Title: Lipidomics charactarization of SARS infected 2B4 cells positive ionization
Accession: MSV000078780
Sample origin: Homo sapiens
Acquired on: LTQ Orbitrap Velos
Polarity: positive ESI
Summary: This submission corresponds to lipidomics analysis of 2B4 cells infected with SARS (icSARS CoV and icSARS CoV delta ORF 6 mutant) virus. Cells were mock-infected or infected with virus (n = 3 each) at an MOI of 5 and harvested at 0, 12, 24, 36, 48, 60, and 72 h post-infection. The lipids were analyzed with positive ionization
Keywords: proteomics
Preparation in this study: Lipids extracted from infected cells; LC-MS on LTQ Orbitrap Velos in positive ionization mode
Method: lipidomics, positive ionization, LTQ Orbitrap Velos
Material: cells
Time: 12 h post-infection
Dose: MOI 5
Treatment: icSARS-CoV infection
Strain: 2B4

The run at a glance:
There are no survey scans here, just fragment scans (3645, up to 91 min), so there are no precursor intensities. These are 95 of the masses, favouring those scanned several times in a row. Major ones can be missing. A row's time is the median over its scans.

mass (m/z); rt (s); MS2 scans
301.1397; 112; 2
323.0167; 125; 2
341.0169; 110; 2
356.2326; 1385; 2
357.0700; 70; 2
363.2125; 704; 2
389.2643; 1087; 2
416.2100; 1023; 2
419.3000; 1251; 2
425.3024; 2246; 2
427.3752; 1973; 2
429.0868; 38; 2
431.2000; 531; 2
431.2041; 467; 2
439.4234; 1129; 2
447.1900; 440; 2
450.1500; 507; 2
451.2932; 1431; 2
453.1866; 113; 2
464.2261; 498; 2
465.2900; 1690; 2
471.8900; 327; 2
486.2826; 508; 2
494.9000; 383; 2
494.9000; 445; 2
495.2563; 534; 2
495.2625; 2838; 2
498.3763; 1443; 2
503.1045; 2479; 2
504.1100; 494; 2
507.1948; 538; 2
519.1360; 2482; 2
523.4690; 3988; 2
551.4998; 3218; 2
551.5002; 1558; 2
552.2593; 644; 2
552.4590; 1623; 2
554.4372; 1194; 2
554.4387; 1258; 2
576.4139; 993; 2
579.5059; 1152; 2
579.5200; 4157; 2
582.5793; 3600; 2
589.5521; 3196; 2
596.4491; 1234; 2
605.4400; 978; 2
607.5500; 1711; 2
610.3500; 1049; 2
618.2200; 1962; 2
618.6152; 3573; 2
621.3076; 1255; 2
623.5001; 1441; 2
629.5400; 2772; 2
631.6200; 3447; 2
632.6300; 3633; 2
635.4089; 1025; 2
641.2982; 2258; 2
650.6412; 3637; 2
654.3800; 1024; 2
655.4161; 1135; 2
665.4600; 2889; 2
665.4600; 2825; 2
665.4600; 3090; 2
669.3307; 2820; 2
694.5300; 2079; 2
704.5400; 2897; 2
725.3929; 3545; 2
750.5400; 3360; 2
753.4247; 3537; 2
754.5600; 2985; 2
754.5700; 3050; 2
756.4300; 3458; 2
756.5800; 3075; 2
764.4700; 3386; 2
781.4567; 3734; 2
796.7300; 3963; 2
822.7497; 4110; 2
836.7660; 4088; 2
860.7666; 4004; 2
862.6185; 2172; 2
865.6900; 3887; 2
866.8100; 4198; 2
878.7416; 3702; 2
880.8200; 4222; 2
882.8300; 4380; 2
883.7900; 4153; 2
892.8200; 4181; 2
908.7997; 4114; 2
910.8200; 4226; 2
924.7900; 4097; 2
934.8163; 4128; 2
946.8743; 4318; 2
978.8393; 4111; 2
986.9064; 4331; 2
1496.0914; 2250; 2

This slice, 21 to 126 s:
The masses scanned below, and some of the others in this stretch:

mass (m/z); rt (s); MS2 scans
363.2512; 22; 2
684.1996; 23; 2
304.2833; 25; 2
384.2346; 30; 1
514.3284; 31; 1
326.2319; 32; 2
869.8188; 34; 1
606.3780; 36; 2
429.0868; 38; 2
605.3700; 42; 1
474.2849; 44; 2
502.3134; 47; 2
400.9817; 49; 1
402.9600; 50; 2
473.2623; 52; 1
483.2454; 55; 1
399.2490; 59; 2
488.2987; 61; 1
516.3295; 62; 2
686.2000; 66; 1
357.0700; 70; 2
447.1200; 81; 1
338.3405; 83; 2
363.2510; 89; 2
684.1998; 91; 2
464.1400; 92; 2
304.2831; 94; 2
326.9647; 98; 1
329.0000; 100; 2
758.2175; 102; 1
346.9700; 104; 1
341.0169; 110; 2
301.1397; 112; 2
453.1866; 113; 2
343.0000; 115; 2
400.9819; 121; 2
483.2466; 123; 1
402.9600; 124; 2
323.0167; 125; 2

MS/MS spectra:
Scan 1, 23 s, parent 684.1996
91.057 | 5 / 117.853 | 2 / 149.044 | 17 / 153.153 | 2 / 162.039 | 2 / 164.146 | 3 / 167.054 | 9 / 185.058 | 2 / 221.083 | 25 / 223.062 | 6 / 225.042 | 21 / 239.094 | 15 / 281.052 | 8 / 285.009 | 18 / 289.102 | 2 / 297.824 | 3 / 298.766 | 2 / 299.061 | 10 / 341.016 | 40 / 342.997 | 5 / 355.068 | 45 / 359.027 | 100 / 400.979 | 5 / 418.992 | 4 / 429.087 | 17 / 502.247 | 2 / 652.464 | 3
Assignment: Reads as siloxane background ion.

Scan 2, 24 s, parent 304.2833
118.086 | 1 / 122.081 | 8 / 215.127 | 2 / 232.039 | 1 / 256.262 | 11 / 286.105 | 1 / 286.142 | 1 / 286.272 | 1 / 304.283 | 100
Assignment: Tentatively N,N-bis(2-hydroxyethyl)tridecan-1-amine oxide, CCCCCCCCCCCCC[N+]([O-])(CCO)CCO or a related isomer (C17H37NO3, [M+H]+). Class: Organonitrogen compounds.
Peak assignments: m/z 118.086 C5H12NO2+ (loss of C12H26O); m/z 122.081 C4H12NO3+ (loss of C13H26); m/z 256.262 C16H34NO+ (loss of CH4O2); m/z 286.272 C17H36NO2+ (loss of H2O); m/z 304.283 C17H38NO3+ (precursor)
Structure candidates for C17H37NO3 [M+H]+, most likely first: 0.39 N,N-bis(2-hydroxyethyl)tridecan-1-amine oxide, CCCCCCCCCCCCC[N+]([O-])(CCO)CCO; 0.61 not listed

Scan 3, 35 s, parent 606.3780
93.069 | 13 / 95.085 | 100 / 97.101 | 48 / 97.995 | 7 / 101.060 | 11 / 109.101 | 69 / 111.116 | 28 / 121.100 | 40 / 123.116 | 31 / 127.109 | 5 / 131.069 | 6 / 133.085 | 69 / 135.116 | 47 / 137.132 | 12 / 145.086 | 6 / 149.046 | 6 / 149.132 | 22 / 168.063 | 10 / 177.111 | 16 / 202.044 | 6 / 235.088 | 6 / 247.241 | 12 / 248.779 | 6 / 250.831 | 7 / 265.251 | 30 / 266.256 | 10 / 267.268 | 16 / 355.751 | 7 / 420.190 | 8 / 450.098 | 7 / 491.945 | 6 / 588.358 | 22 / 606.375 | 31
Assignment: By mass alone: 149.132 C11H17+, 137.132 C10H17+, 135.116 C10H15+, 133.085 C6H13O3+, 123.116 C9H15+, 121.100 C9H13+, 111.116 C8H15+, 109.101 C8H13+, 101.060 C5H9O2+, 97.101 C7H13+, 95.085 C7H11+, 93.069 C7H9+. Commonly read as 133.085 (polyethylene glycol unit), though other structures fit. Formula candidates: C37H52NO6+, score 0.08.

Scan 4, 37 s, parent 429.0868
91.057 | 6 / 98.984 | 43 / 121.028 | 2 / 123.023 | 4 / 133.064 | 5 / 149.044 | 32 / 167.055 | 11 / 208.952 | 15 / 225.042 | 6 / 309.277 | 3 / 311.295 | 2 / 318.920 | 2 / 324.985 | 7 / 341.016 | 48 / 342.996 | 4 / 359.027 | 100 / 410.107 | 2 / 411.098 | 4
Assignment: Reads as siloxane background ion.

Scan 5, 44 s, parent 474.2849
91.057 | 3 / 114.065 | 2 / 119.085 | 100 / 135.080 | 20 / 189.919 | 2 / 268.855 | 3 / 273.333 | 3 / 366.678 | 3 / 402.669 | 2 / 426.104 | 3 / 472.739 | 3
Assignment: By mass alone: 135.080 C9H11O+, 119.085 C9H11+. Formula candidates: C24H44NO6S+, score 0.24.

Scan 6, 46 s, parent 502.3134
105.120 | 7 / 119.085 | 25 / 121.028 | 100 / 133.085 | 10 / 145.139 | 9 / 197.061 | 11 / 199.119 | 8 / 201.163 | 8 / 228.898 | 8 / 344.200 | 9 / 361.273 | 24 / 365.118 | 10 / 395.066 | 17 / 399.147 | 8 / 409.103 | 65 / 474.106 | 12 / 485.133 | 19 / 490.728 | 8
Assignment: By mass alone: 133.085 C6H13O3+, 119.085 C9H11+.

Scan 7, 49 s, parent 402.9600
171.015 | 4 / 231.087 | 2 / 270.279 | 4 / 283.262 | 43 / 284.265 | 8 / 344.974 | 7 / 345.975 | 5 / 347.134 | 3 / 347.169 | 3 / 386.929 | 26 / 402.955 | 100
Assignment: Reads as inorganic or metal-containing ion. A better scan would help confirm this.

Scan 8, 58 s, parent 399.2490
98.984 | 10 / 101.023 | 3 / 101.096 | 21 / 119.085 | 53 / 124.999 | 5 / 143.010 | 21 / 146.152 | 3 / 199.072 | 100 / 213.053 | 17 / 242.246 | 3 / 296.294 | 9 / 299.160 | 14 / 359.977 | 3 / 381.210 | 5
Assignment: [M+H]+ of C18H39O7P; best candidate, uncertain: Tri(butoxyethyl)phosphate, CCCCOCCOP(=O)(OCCOCCCC)OCCOCCCC. Class: Organic phosphoric acids and derivatives.
Peak assignments: m/z 98.984 H4O4P+; m/z 101.096 C6H13O+; m/z 119.085 C9H11+; m/z 124.999 C2H6O4P+; m/z 143.010 C2H8O5P+; m/z 199.072 C6H16O5P+; m/z 299.160 C12H28O6P+ (loss of C6H12O)
Structure candidates for C18H39O7P [M+H]+, most likely first: 0.62 Tri(butoxyethyl)phosphate, CCCCOCCOP(=O)(OCCOCCCC)OCCOCCCC; 0.05 tris[1-(2-methylpropoxy)ethyl] phosphate, CC(C)COC(C)OP(=O)(OC(C)OCC(C)C)OC(C)OCC(C)C; 0.03 tris[2-(2-methylpropoxy)ethyl] phosphate, CC(C)COCCOP(=O)(OCCOCC(C)C)OCCOCC(C)C; 0.30 not listed

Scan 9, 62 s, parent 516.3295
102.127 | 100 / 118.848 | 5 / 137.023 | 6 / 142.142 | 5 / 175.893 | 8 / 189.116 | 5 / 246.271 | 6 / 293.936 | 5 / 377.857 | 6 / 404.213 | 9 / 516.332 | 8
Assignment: By mass alone: 102.127 C6H16N+. Formula candidates: C30H46NO6+, score 0.26.

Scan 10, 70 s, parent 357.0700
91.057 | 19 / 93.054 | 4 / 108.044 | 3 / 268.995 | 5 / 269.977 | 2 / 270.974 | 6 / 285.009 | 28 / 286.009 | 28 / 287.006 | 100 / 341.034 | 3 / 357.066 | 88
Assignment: Formula candidates: C17H13N2O7+, score 0.53. Top candidate: [M+H]+ of C17H12N2O7.

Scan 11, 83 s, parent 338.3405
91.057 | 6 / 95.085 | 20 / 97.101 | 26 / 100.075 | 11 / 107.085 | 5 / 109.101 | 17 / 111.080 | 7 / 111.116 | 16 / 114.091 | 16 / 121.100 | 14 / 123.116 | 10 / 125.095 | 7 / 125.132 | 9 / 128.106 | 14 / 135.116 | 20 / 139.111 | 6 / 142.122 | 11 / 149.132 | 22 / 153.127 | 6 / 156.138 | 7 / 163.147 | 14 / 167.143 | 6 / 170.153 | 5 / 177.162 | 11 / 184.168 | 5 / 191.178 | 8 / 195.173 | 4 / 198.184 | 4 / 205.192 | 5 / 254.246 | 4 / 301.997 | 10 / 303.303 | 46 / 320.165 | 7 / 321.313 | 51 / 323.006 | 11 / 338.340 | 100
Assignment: Ion C22H44NO+, likely [M+H]+ of C22H43NO; structure open. Class: Fatty Acyls.
Peak assignments: m/z 95.085 C7H11+; m/z 97.101 C7H13+; m/z 100.075 C5H10NO+; m/z 107.085 C8H11+; m/z 109.101 C8H13+; m/z 111.080 C7H11O+; m/z 111.116 C8H15+; m/z 114.091 C6H12NO+; m/z 121.100 C9H13+; m/z 123.116 C9H15+; m/z 125.095 C8H13O+; m/z 125.132 C9H17+; m/z 128.106 C7H14NO+; m/z 135.116 C10H15+; m/z 139.111 C9H15O+ (loss of C13H29N); m/z 142.122 C8H16NO+ (loss of C14H28); m/z 149.132 C11H17+; m/z 153.127 C10H17O+ (loss of C12H27N); m/z 156.138 C9H18NO+ (loss of C13H26); m/z 163.147 C12H19+; m/z 167.143 C11H19O+ (loss of C11H25N); m/z 170.153 C10H20NO+ (loss of C12H24); m/z 177.162 C13H21+; m/z 184.168 C11H22NO+ (loss of C11H22); m/z 195.173 C13H23O+ (loss of C9H21N); m/z 198.184 C12H24NO+ (loss of C10H20); m/z 254.246 C16H32NO+ (loss of C6H12); m/z 303.303 C22H39+ (loss of H2O + NH3); m/z 321.313 C22H41O+ (loss of NH3); m/z 338.340 C22H44NO+ (precursor)

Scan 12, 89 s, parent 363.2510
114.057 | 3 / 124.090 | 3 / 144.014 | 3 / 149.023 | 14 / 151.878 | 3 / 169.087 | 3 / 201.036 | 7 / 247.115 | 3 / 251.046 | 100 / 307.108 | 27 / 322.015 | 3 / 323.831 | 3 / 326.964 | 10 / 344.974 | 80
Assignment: Ion formula probably C22H35O4+. Much of the strong signal is not assigned to this ion.

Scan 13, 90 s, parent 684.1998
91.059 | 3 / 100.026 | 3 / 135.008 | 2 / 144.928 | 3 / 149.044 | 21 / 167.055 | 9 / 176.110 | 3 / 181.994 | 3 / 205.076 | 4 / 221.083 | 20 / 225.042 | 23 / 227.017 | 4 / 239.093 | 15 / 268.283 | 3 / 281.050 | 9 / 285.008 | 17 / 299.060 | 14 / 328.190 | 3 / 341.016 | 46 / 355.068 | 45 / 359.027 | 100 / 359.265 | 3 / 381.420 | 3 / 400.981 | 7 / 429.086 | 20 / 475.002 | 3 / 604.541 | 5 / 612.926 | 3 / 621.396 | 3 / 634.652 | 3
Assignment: Reads as siloxane background ion.

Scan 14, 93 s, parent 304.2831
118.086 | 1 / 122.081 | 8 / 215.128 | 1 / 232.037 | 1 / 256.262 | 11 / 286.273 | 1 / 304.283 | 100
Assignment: Tentatively N,N-bis(2-hydroxyethyl)tridecan-1-amine oxide, CCCCCCCCCCCCC[N+]([O-])(CCO)CCO or a related isomer (C17H37NO3, [M+H]+). Class: Organonitrogen compounds.
Peak assignments: m/z 118.086 C5H12NO2+ (loss of C12H26O); m/z 122.081 C4H12NO3+ (loss of C13H26); m/z 256.262 C16H34NO+ (loss of CH4O2); m/z 286.273 C17H36NO2+ (loss of H2O); m/z 304.283 C17H38NO3+ (precursor)
Structure candidates for C17H37NO3 [M+H]+, most likely first: 0.39 N,N-bis(2-hydroxyethyl)tridecan-1-amine oxide, CCCCCCCCCCCCC[N+]([O-])(CCO)CCO; 0.61 not listed

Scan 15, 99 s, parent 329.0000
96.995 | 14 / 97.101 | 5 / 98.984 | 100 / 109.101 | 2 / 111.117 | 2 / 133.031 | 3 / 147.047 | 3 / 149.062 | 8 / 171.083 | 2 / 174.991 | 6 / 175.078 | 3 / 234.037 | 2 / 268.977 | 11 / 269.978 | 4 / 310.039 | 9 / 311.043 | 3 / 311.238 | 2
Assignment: Ion formula probably C10H14KN2O4S2+.
Peak assignments: m/z 96.995 CH5O3S+; m/z 97.101 C7H13+; m/z 98.984 C2H4KO2+; m/z 149.062 C6H13O2S+ (loss of C4HKN2O2S)
Structure candidates for C10H14N2O4S2 [M+K]+, most likely first: 0.43 sultiame, NS(=O)(=O)c1ccc(N2CCCCS2(=O)=O)cc1; 0.57 not listed

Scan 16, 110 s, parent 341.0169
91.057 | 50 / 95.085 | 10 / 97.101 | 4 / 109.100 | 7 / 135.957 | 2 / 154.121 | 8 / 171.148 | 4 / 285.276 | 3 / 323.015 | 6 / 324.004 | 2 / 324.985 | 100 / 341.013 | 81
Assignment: By mass alone: 109.100 C8H13+, 95.085 C7H11+.

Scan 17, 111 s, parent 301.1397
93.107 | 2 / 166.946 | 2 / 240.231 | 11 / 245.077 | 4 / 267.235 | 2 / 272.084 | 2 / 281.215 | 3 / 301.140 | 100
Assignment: Ion formula probably C16H22NaO4+.

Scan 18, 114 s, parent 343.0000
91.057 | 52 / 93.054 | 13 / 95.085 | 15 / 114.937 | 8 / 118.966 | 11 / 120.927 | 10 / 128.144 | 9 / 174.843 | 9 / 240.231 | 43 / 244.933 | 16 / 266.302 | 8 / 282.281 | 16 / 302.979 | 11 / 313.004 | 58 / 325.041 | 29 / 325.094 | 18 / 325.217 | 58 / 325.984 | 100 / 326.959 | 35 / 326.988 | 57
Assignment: By mass alone: 95.085 C7H11+, 93.054 C3H9O3+.

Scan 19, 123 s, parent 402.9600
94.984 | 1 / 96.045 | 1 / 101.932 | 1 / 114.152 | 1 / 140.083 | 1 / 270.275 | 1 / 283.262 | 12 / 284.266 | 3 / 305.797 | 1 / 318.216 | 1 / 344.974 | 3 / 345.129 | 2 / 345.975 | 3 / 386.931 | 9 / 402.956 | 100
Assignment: Reads as inorganic or metal-containing ion. A better scan would help confirm this.

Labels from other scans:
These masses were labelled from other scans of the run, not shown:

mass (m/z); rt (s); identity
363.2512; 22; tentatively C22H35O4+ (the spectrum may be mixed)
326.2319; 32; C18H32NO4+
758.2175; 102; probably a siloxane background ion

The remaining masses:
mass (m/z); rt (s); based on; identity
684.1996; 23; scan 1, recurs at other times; probably a siloxane background ion (perhaps background, or a peak's tail)
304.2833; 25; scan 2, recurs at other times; tentatively N,N-bis(2-hydroxyethyl)tridecan-1-amine oxide or an isomer, C17H37NO3 [M+H]+, usually a lab contaminant (perhaps background, or a peak's tail)
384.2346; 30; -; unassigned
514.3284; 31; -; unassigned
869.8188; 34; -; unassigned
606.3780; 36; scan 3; unassigned
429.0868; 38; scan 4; probably a siloxane background ion
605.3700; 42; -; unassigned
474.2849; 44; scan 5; unassigned
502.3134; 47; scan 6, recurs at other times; unassigned (perhaps background, or a peak's tail)
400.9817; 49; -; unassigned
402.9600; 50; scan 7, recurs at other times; probably an inorganic or metal-containing ion (perhaps background, or a peak's tail)
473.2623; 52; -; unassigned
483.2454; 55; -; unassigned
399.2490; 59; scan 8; tentatively Tri(butoxyethyl)phosphate, C18H39O7P [M+H]+, usually a lab contaminant
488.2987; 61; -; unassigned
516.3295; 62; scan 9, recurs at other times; unassigned (perhaps background, or a peak's tail)
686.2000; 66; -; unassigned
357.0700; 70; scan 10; unassigned
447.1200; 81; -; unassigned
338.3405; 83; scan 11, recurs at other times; probably C22H43NO [M+H]+ (perhaps background, or a peak's tail)
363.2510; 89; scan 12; tentatively C22H35O4+ (the spectrum may be mixed)
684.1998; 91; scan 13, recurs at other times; probably a siloxane background ion (perhaps background, or a peak's tail)
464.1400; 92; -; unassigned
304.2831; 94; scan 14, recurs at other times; tentatively N,N-bis(2-hydroxyethyl)tridecan-1-amine oxide or an isomer, C17H37NO3 [M+H]+, usually a lab contaminant (perhaps background, or a peak's tail)
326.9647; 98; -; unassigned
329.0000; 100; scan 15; tentatively C10H14KN2O4S2+
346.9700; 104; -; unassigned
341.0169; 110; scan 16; unassigned
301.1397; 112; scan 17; tentatively C16H22NaO4+
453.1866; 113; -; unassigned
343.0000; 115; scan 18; unassigned
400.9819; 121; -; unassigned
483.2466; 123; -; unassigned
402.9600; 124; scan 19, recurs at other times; probably an inorganic or metal-containing ion (perhaps background, or a peak's tail)
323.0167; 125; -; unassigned